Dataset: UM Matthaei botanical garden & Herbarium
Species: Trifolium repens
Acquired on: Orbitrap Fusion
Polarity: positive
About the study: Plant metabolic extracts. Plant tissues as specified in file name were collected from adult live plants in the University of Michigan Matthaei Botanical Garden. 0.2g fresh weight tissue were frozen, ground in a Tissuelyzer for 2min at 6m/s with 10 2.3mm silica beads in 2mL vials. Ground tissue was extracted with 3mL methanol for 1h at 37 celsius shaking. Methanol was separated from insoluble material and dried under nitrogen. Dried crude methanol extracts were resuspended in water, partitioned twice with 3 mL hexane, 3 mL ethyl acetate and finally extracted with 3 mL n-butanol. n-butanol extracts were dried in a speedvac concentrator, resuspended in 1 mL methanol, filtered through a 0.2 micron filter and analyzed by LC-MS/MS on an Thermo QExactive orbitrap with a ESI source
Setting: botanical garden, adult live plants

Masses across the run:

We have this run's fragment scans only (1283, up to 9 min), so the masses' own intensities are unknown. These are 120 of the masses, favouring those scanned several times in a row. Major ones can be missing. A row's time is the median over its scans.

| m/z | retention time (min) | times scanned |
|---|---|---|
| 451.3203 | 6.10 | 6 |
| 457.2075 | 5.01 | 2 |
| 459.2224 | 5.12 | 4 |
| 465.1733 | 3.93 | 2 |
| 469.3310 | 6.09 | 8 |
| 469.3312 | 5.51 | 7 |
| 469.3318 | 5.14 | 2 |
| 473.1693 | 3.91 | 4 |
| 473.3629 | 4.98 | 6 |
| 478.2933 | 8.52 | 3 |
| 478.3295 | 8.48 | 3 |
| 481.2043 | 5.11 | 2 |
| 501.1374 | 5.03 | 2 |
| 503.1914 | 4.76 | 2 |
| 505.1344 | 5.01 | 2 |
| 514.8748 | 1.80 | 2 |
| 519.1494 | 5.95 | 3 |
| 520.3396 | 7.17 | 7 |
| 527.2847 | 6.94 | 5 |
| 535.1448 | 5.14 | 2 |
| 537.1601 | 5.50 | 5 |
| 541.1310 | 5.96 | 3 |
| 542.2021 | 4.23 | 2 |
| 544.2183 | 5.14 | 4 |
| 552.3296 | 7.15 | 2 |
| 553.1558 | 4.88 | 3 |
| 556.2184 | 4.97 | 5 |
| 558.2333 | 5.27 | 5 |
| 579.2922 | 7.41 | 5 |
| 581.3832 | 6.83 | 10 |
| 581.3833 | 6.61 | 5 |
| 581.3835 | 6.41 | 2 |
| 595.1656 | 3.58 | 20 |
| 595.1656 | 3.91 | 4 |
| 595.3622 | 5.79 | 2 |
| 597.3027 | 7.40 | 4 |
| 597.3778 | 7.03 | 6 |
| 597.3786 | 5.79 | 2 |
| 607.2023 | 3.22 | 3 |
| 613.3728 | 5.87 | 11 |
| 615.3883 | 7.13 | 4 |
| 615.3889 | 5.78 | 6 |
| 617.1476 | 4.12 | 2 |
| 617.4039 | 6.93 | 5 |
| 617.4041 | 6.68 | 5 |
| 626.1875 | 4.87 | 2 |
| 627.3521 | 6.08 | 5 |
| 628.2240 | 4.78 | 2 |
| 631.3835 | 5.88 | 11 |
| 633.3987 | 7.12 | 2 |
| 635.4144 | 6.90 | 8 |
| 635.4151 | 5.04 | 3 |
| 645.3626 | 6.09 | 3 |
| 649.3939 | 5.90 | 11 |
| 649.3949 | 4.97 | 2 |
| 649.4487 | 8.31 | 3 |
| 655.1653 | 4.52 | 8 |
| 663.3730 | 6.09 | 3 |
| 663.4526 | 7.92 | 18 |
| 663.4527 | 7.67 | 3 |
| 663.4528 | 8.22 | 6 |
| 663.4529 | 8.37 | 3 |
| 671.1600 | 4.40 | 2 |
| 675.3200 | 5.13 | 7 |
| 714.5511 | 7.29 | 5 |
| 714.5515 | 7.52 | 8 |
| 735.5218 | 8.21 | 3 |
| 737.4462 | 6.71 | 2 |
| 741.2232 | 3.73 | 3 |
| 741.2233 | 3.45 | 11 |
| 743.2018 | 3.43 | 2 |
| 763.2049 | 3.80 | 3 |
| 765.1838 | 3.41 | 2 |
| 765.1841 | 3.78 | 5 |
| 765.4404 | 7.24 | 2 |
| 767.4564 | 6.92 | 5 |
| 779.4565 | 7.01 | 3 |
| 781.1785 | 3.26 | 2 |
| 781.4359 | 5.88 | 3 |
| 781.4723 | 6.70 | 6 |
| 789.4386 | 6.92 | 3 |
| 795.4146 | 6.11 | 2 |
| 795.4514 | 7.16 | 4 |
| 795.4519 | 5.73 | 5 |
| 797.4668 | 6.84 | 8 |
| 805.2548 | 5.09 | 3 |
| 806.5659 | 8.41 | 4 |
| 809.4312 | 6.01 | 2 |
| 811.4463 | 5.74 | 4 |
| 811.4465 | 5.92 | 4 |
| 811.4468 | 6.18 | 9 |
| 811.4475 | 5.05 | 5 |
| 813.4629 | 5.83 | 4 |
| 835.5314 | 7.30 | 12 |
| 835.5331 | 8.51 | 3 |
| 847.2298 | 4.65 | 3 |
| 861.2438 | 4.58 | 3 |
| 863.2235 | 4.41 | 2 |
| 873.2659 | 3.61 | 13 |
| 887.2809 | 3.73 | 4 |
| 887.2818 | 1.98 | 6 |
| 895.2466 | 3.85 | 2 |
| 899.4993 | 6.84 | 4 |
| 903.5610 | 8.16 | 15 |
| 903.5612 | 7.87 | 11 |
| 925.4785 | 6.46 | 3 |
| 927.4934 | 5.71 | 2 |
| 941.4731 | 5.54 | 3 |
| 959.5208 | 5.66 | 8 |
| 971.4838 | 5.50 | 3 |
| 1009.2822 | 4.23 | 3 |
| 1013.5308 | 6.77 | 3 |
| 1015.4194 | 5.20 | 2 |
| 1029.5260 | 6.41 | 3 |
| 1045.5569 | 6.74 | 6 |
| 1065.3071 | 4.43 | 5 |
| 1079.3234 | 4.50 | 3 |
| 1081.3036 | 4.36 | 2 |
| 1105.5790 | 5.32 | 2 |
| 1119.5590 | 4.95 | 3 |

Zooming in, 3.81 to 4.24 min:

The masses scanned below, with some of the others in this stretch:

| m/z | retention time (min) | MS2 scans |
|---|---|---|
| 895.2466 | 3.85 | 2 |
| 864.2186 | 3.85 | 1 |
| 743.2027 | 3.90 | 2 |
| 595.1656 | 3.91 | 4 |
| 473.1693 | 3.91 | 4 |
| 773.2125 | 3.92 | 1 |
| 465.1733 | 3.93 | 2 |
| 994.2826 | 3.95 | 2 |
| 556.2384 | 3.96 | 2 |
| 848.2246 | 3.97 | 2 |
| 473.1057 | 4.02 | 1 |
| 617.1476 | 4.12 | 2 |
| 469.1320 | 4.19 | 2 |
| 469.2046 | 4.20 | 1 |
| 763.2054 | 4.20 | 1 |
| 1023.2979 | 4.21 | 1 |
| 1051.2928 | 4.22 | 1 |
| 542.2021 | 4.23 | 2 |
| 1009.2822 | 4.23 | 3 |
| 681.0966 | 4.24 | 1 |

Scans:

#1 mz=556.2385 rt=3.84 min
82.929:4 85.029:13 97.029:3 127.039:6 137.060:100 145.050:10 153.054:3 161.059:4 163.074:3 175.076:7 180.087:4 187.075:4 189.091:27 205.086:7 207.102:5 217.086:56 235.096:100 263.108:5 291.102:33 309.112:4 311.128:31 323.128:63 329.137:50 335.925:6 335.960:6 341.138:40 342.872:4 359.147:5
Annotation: [M+NH4]+ of C26H34O12; a weak lead is COc1cc(C2OCC(C(O)c3ccc(OC4OC(CO)C(O)C(O)C4O)c(OC)c3)C2CO)ccc1O or something close to it. Likely class: Lignan glycosides.
Peak formulas, by exact mass: 329.137 C19H21O5+ | 291.102 C19H15O3+ | 263.108 C18H15O2+ | 235.096 C13H15O4+ | 217.086 C13H13O3+ | 207.102 C12H15O3+ | 205.086 C12H13O3+ | 189.091 C12H13O2+ | 187.075 C12H11O2+ | 180.087 C6H14NO5+ | 175.076 C11H11O2+ | 145.050 C6H9O4+ | 137.060 C8H9O2+ | 127.039 C6H7O3+ | 85.029 C4H5O2+

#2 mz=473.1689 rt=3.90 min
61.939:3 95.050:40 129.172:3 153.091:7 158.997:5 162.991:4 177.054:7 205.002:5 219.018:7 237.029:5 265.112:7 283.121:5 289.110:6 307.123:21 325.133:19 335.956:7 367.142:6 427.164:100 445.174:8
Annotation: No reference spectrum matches. Formula: undetermined. Losses from the precursor: CH2O2 to 427.164. Fragments with one fitting formula: 95.050 C6H7O+.

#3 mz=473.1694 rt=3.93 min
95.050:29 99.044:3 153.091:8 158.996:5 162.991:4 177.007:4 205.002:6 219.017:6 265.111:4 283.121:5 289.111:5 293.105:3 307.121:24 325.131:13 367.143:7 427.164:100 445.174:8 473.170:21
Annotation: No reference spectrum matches. Tentative formulas, best first: C19H29N4O8S+ 0.12. Losses from the precursor: CH2O2 to 427.164. Fragments with one fitting formula: 95.050 C6H7O+.

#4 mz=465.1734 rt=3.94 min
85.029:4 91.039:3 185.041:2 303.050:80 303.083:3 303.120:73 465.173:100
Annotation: Likely formula C21H30O10 ([M+Na]+, ion C21H30NaO10+).

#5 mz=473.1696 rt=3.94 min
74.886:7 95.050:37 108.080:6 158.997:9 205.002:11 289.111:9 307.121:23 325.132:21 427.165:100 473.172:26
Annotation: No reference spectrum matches. Tentative formulas, best first: C18H35O10P2+ 0.32; C23H31NaO7P+ 0.24. Losses from the precursor: CH2O2 to 427.165. Fragments with one fitting formula: 95.050 C6H7O+.

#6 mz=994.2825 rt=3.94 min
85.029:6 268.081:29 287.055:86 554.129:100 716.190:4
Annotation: Likely formula C44H51NO25 ([M+H]+, ion C44H52NO25+).
Peak formulas, by exact mass: 554.129 C27H24NO12+ | 287.055 C15H11O6+ | 268.081 C12H14NO6+ | 85.029 C4H5O2+

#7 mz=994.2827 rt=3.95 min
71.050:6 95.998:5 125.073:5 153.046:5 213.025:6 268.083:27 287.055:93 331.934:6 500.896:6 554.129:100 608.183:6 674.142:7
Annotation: Tentative composition C44H52NO25+.
Peak formulas, by exact mass: 674.142 C23H32NO22+ | 608.183 C24H34NO17+ | 554.129 C27H24NO12+ | 287.055 C15H11O6+ | 268.083 C12H14NO6+ | 213.025 C5H9O9+ | 71.050 C4H7O+

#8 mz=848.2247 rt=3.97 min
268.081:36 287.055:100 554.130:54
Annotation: Likely formula C38H41NO21 ([M+H]+, ion C38H42NO21+).
Ranked candidates for C38H41NO21 [M+H]+: O=C(OCC1OC(Oc2cc(O)c3c(=O)c(OC4OC(CO)C(O)C(O)C4OC4OCC(O)C(O)C4O)c(-c4ccc(O)cc4)oc3c2)C(O)C(O)C1O)c1cccnc1 (in silico) (0.06) | O=C(OCC1OC(Oc2ccc(-c3oc4cc(O)cc(O)c4c(=O)c3OC3OC(CO)C(O)C(O)C3OC3OCC(O)C(O)C3O)cc2)C(O)C(O)C1O)c1cccnc1 (in silico) (0.04) | not listed (0.90)
Peak formulas, by exact mass: 554.130 C27H24NO12+ | 287.055 C15H11O6+ | 268.081 C12H14NO6+

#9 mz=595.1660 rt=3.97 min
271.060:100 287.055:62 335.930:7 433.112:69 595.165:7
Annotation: The ion is C27H31O15+. Likely class: Flavonoids.
Peak formulas, by exact mass: 595.165 precursor | 433.112 C21H21O10+ | 287.055 C15H11O6+ | 271.060 C15H11O5+

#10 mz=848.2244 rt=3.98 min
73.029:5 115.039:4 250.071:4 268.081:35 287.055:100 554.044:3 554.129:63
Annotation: Likely formula C38H41NO21 ([M+H]+, ion C38H42NO21+). Likely class: Flavonoids.
Ranked candidates for C38H41NO21 [M+H]+: O=C(OCC1OC(Oc2cc(O)c3c(=O)c(OC4OC(CO)C(O)C(O)C4OC4OCC(O)C(O)C4O)c(-c4ccc(O)cc4)oc3c2)C(O)C(O)C1O)c1cccnc1 (in silico) (0.06) | O=C(OCC1OC(Oc2ccc(-c3oc4cc(O)cc(O)c4c(=O)c3OC3OC(CO)C(O)C(O)C3OC3OCC(O)C(O)C3O)cc2)C(O)C(O)C1O)c1cccnc1 (in silico) (0.04) | not listed (0.90)
Peak formulas, by exact mass: 554.129 C27H24NO12+ | 287.055 C15H11O6+ | 268.081 C12H14NO6+ | 250.071 C12H12NO5+ | 73.029 C3H5O2+

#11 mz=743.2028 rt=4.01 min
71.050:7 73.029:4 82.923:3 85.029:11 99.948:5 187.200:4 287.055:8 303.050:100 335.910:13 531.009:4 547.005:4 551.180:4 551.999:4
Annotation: The ion is C32H39O20+. Likely class: Flavonoids.
Peak formulas, by exact mass: 303.050 C15H11O7+ | 287.055 C15H11O6+ | 85.029 C4H5O2+ | 71.050 C4H7O+

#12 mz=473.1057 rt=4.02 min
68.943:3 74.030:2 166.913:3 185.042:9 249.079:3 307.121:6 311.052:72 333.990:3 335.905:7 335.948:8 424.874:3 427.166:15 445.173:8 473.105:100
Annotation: Likely formula C21H22O11 ([M+Na]+, ion C21H22NaO11+). This scan alone may not settle the call.
Peak formulas, by exact mass: 473.105 precursor | 311.052 C15H12NaO6+ | 185.042 C6H10NaO5+

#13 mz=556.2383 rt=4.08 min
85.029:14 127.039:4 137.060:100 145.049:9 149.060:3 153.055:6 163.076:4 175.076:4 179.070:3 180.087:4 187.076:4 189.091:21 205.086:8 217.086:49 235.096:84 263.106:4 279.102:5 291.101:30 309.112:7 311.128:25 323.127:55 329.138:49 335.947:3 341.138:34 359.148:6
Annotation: [M+NH4]+ of C26H34O12; a weak lead is COc1cc(C2OCC(C(O)c3ccc(OC4OC(CO)C(O)C(O)C4O)c(OC)c3)C2CO)ccc1O or something close to it. Likely class: Lignan glycosides.
Peak formulas, by exact mass: 359.148 C20H23O6+ | 329.138 C19H21O5+ | 291.101 C19H15O3+ | 279.102 C18H15O3+ | 235.096 C13H15O4+ | 217.086 C13H13O3+ | 205.086 C12H13O3+ | 189.091 C12H13O2+ | 187.076 C12H11O2+ | 153.055 C8H9O3+ | 145.049 C6H9O4+ | 137.060 C8H9O2+ | 85.029 C4H5O2+

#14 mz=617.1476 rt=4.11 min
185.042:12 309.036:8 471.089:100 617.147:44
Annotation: [M+Na]+ of C27H30O15: Kaempferol-3-O-glucoside-7-O-rhamnoside, CC1OC(Oc2cc(O)c3c(=O)c(OC4OC(CO)C(O)C(O)C4O)c(-c4ccc(O)cc4)oc3c2)C(O)C(O)C1O, or an isomer much like it. Likely class: Flavonoids.
Ranked candidates for C27H30O15 [M+Na]+: Kaempferol-3-O-glucoside-7-O-rhamnoside, CC1OC(Oc2cc(O)c3c(=O)c(OC4OC(CO)C(O)C(O)C4O)c(-c4ccc(O)cc4)oc3c2)C(O)C(O)C1O (0.31) | kaempferol 3-O-rhamnoside-7-O-glucoside, CC1OC(Oc2c(-c3ccc(O)cc3)oc3cc(OC4OC(CO)C(O)C(O)C4O)cc(O)c3c2=O)C(O)C(O)C1O (0.11) | CC1OC(Oc2cc(O)cc3oc(-c4ccc(O)cc4)c(OC4OC(CO)C(O)C(O)C4O)c(=O)c23)C(O)C(O)C1O (0.03) | not listed (0.55)
Peak formulas, by exact mass: 617.147 precursor | 471.089 C21H20NaO11+ | 309.036 C15H10NaO6+ | 185.042 C6H10NaO5+

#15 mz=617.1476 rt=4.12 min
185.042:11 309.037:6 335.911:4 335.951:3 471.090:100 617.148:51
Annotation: [M+Na]+ of C27H30O15: Kaempferol-3-O-glucoside-7-O-rhamnoside, CC1OC(Oc2cc(O)c3c(=O)c(OC4OC(CO)C(O)C(O)C4O)c(-c4ccc(O)cc4)oc3c2)C(O)C(O)C1O, or an isomer much like it. Likely class: Flavonoids.
Ranked candidates for C27H30O15 [M+Na]+: Kaempferol-3-O-glucoside-7-O-rhamnoside, CC1OC(Oc2cc(O)c3c(=O)c(OC4OC(CO)C(O)C(O)C4O)c(-c4ccc(O)cc4)oc3c2)C(O)C(O)C1O (0.31) | kaempferol 3-O-rhamnoside-7-O-glucoside, CC1OC(Oc2c(-c3ccc(O)cc3)oc3cc(OC4OC(CO)C(O)C(O)C4O)cc(O)c3c2=O)C(O)C(O)C1O (0.11) | CC1OC(Oc2cc(O)cc3oc(-c4ccc(O)cc4)c(OC4OC(CO)C(O)C(O)C4O)c(=O)c23)C(O)C(O)C1O (0.03) | not listed (0.55)
Peak formulas, by exact mass: 617.148 precursor | 471.090 C21H20NaO11+ | 309.037 C15H10NaO6+ | 185.042 C6H10NaO5+

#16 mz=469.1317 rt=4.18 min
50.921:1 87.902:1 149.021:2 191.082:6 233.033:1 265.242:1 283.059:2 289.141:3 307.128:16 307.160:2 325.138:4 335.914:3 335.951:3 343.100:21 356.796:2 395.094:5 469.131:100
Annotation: The ion is C19H26NaO12+. This scan alone may not settle the call.

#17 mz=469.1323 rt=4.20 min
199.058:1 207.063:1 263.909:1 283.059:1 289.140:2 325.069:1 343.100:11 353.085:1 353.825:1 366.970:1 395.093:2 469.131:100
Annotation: Likely formula C19H26O12 ([M+Na]+, ion C19H26NaO12+). Likely class: Saccharolipids.
Ranked candidates for C19H26O12 [M+Na]+: COC(=O)CC(C)(O)CC(=O)OCC1OC(Oc2c(C)occc2=O)C(O)C(O)C1O (in silico) (0.25) | not listed (0.75)
Peak formulas, by exact mass: 469.131 precursor | 395.093 C16H20NaO10+ (loss of C3H6O2) | 353.085 C14H18NaO9+ | 343.100 C13H20NaO9+ | 289.140 C15H22NaO4+ | 207.063 C9H12NaO4+ | 199.058 C7H12NaO5+

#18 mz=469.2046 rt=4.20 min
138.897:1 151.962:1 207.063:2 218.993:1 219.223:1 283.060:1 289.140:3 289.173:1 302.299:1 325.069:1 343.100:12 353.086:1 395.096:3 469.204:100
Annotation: Likely formula C21H34O10 ([M+Na]+, ion C21H34NaO10+). This scan alone may not settle the call.
Peak formulas, by exact mass: 469.204 precursor | 353.086 C14H18NaO9+ | 343.100 C13H20NaO9+ | 289.140 C15H22NaO4+ | 207.063 C9H12NaO4+

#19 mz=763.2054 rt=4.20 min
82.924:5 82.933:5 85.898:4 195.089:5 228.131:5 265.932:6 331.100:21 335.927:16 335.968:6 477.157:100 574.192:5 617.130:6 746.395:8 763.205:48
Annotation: Likely formula C33H40O19 ([M+Na]+, ion C33H40NaO19+). Likely class: Flavonoids.
Ranked candidates for C33H40O19 [M+Na]+: CC1OC(OCC2OC(Oc3c(-c4ccc(O)cc4)oc4cc(O)cc(O)c4c3=O)C(O)C(OC3OC(C)C(O)C(O)C3O)C2O)C(O)C(O)C1O (0.14) | Clitorin, CC1OC(OCC2OC(Oc3c(-c4ccc(O)cc4)oc4cc(O)cc(O)c4c3=O)C(OC3OC(C)C(O)C(O)C3O)C(O)C2O)C(O)C(O)C1O (0.12) | CC1OC(Oc2c(-c3ccc(O)cc3)oc3cc(O)cc(O)c3c2=O)C(OC2OC(CC3OC(CO)C(O)C(O)C3O)C(O)C(O)C2O)C(O)C1O (0.04) | not listed (0.70)
Peak formulas, by exact mass: 763.205 precursor | 331.100 C12H20NaO9+

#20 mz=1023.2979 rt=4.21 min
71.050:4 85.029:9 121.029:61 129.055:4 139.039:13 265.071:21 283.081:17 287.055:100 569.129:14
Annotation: Likely formula C46H54O26 ([M+H]+, ion C46H55O26+). Likely class: Flavonoids.
Ranked candidates for C46H54O26 [M+H]+: CC1OC(Oc2cc(O)c3c(=O)c(OC4OC(CO)C(O)C(O)C4O)c(-c4ccc(O)cc4)oc3c2)C(OC2OC(COC(=O)c3ccccc3)C(O)C(O)C2OC2OC(CO)C(O)C(O)C2O)C(O)C1O (in silico) (0.11) | CC1OC(Oc2cc(O)c3c(=O)c(OC4OC(CO)C(O)C(O)C4O)c(-c4ccc(O)cc4)oc3c2)C(OC2OC(COC(=O)c3ccccc3)C(O)C(O)C2O)C(O)C1OC1OC(CO)C(O)C(O)C1O (in silico) (0.04) | CC1OC(Oc2cc(O)c3c(=O)c(OC4OC(CO)C(O)C(O)C4O)c(-c4ccc(OC5OC(CO)C(O)C(O)C5O)cc4)oc3c2)C(OC2OC(COC(=O)c3ccccc3)C(O)C(O)C2O)C(O)C1O (in silico) (0.03) | not listed (0.82)
Peak formulas, by exact mass: 569.129 C28H25O13+ | 287.055 C15H11O6+ | 283.081 C13H15O7+ | 265.071 C13H13O6+ | 139.039 C7H7O3+ | 121.029 C7H5O2+ | 85.029 C4H5O2+ | 71.050 C4H7O+

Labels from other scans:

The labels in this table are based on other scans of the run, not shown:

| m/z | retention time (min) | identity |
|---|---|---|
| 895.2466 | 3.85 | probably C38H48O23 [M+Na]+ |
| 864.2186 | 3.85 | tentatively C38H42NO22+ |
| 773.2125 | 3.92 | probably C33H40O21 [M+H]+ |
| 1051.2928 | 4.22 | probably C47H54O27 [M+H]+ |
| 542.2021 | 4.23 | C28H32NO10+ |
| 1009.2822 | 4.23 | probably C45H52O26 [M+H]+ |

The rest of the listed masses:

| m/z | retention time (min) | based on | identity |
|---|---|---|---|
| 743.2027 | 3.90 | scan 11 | C32H39O20+ |
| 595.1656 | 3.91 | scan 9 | C27H31O15+ |
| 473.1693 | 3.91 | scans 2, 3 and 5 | unlabelled |
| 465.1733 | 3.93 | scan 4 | probably C21H30O10 [M+Na]+ |
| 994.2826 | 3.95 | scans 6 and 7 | probably C44H51NO25 [M+H]+ |
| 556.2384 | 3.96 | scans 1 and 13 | tentatively COc1cc(C2OCC(C(O)c3ccc(OC4OC(CO)C(O)C(O)C4O)c(OC)c3)C2CO)ccc1O or an isomer, C26H34O12 [M+NH4]+ |
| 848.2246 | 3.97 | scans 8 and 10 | probably C38H41NO21 [M+H]+ |
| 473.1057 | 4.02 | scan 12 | probably C21H22O11 [M+Na]+ |
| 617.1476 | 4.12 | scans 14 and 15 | Kaempferol-3-O-glucoside-7-O-rhamnoside or an isomer, C27H30O15 [M+Na]+ |
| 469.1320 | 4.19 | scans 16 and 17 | probably C19H26O12 [M+Na]+ |
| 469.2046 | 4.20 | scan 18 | probably C21H34O10 [M+Na]+ |
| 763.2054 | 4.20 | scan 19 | probably C33H40O19 [M+Na]+ |
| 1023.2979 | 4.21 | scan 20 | probably C46H54O26 [M+H]+ |
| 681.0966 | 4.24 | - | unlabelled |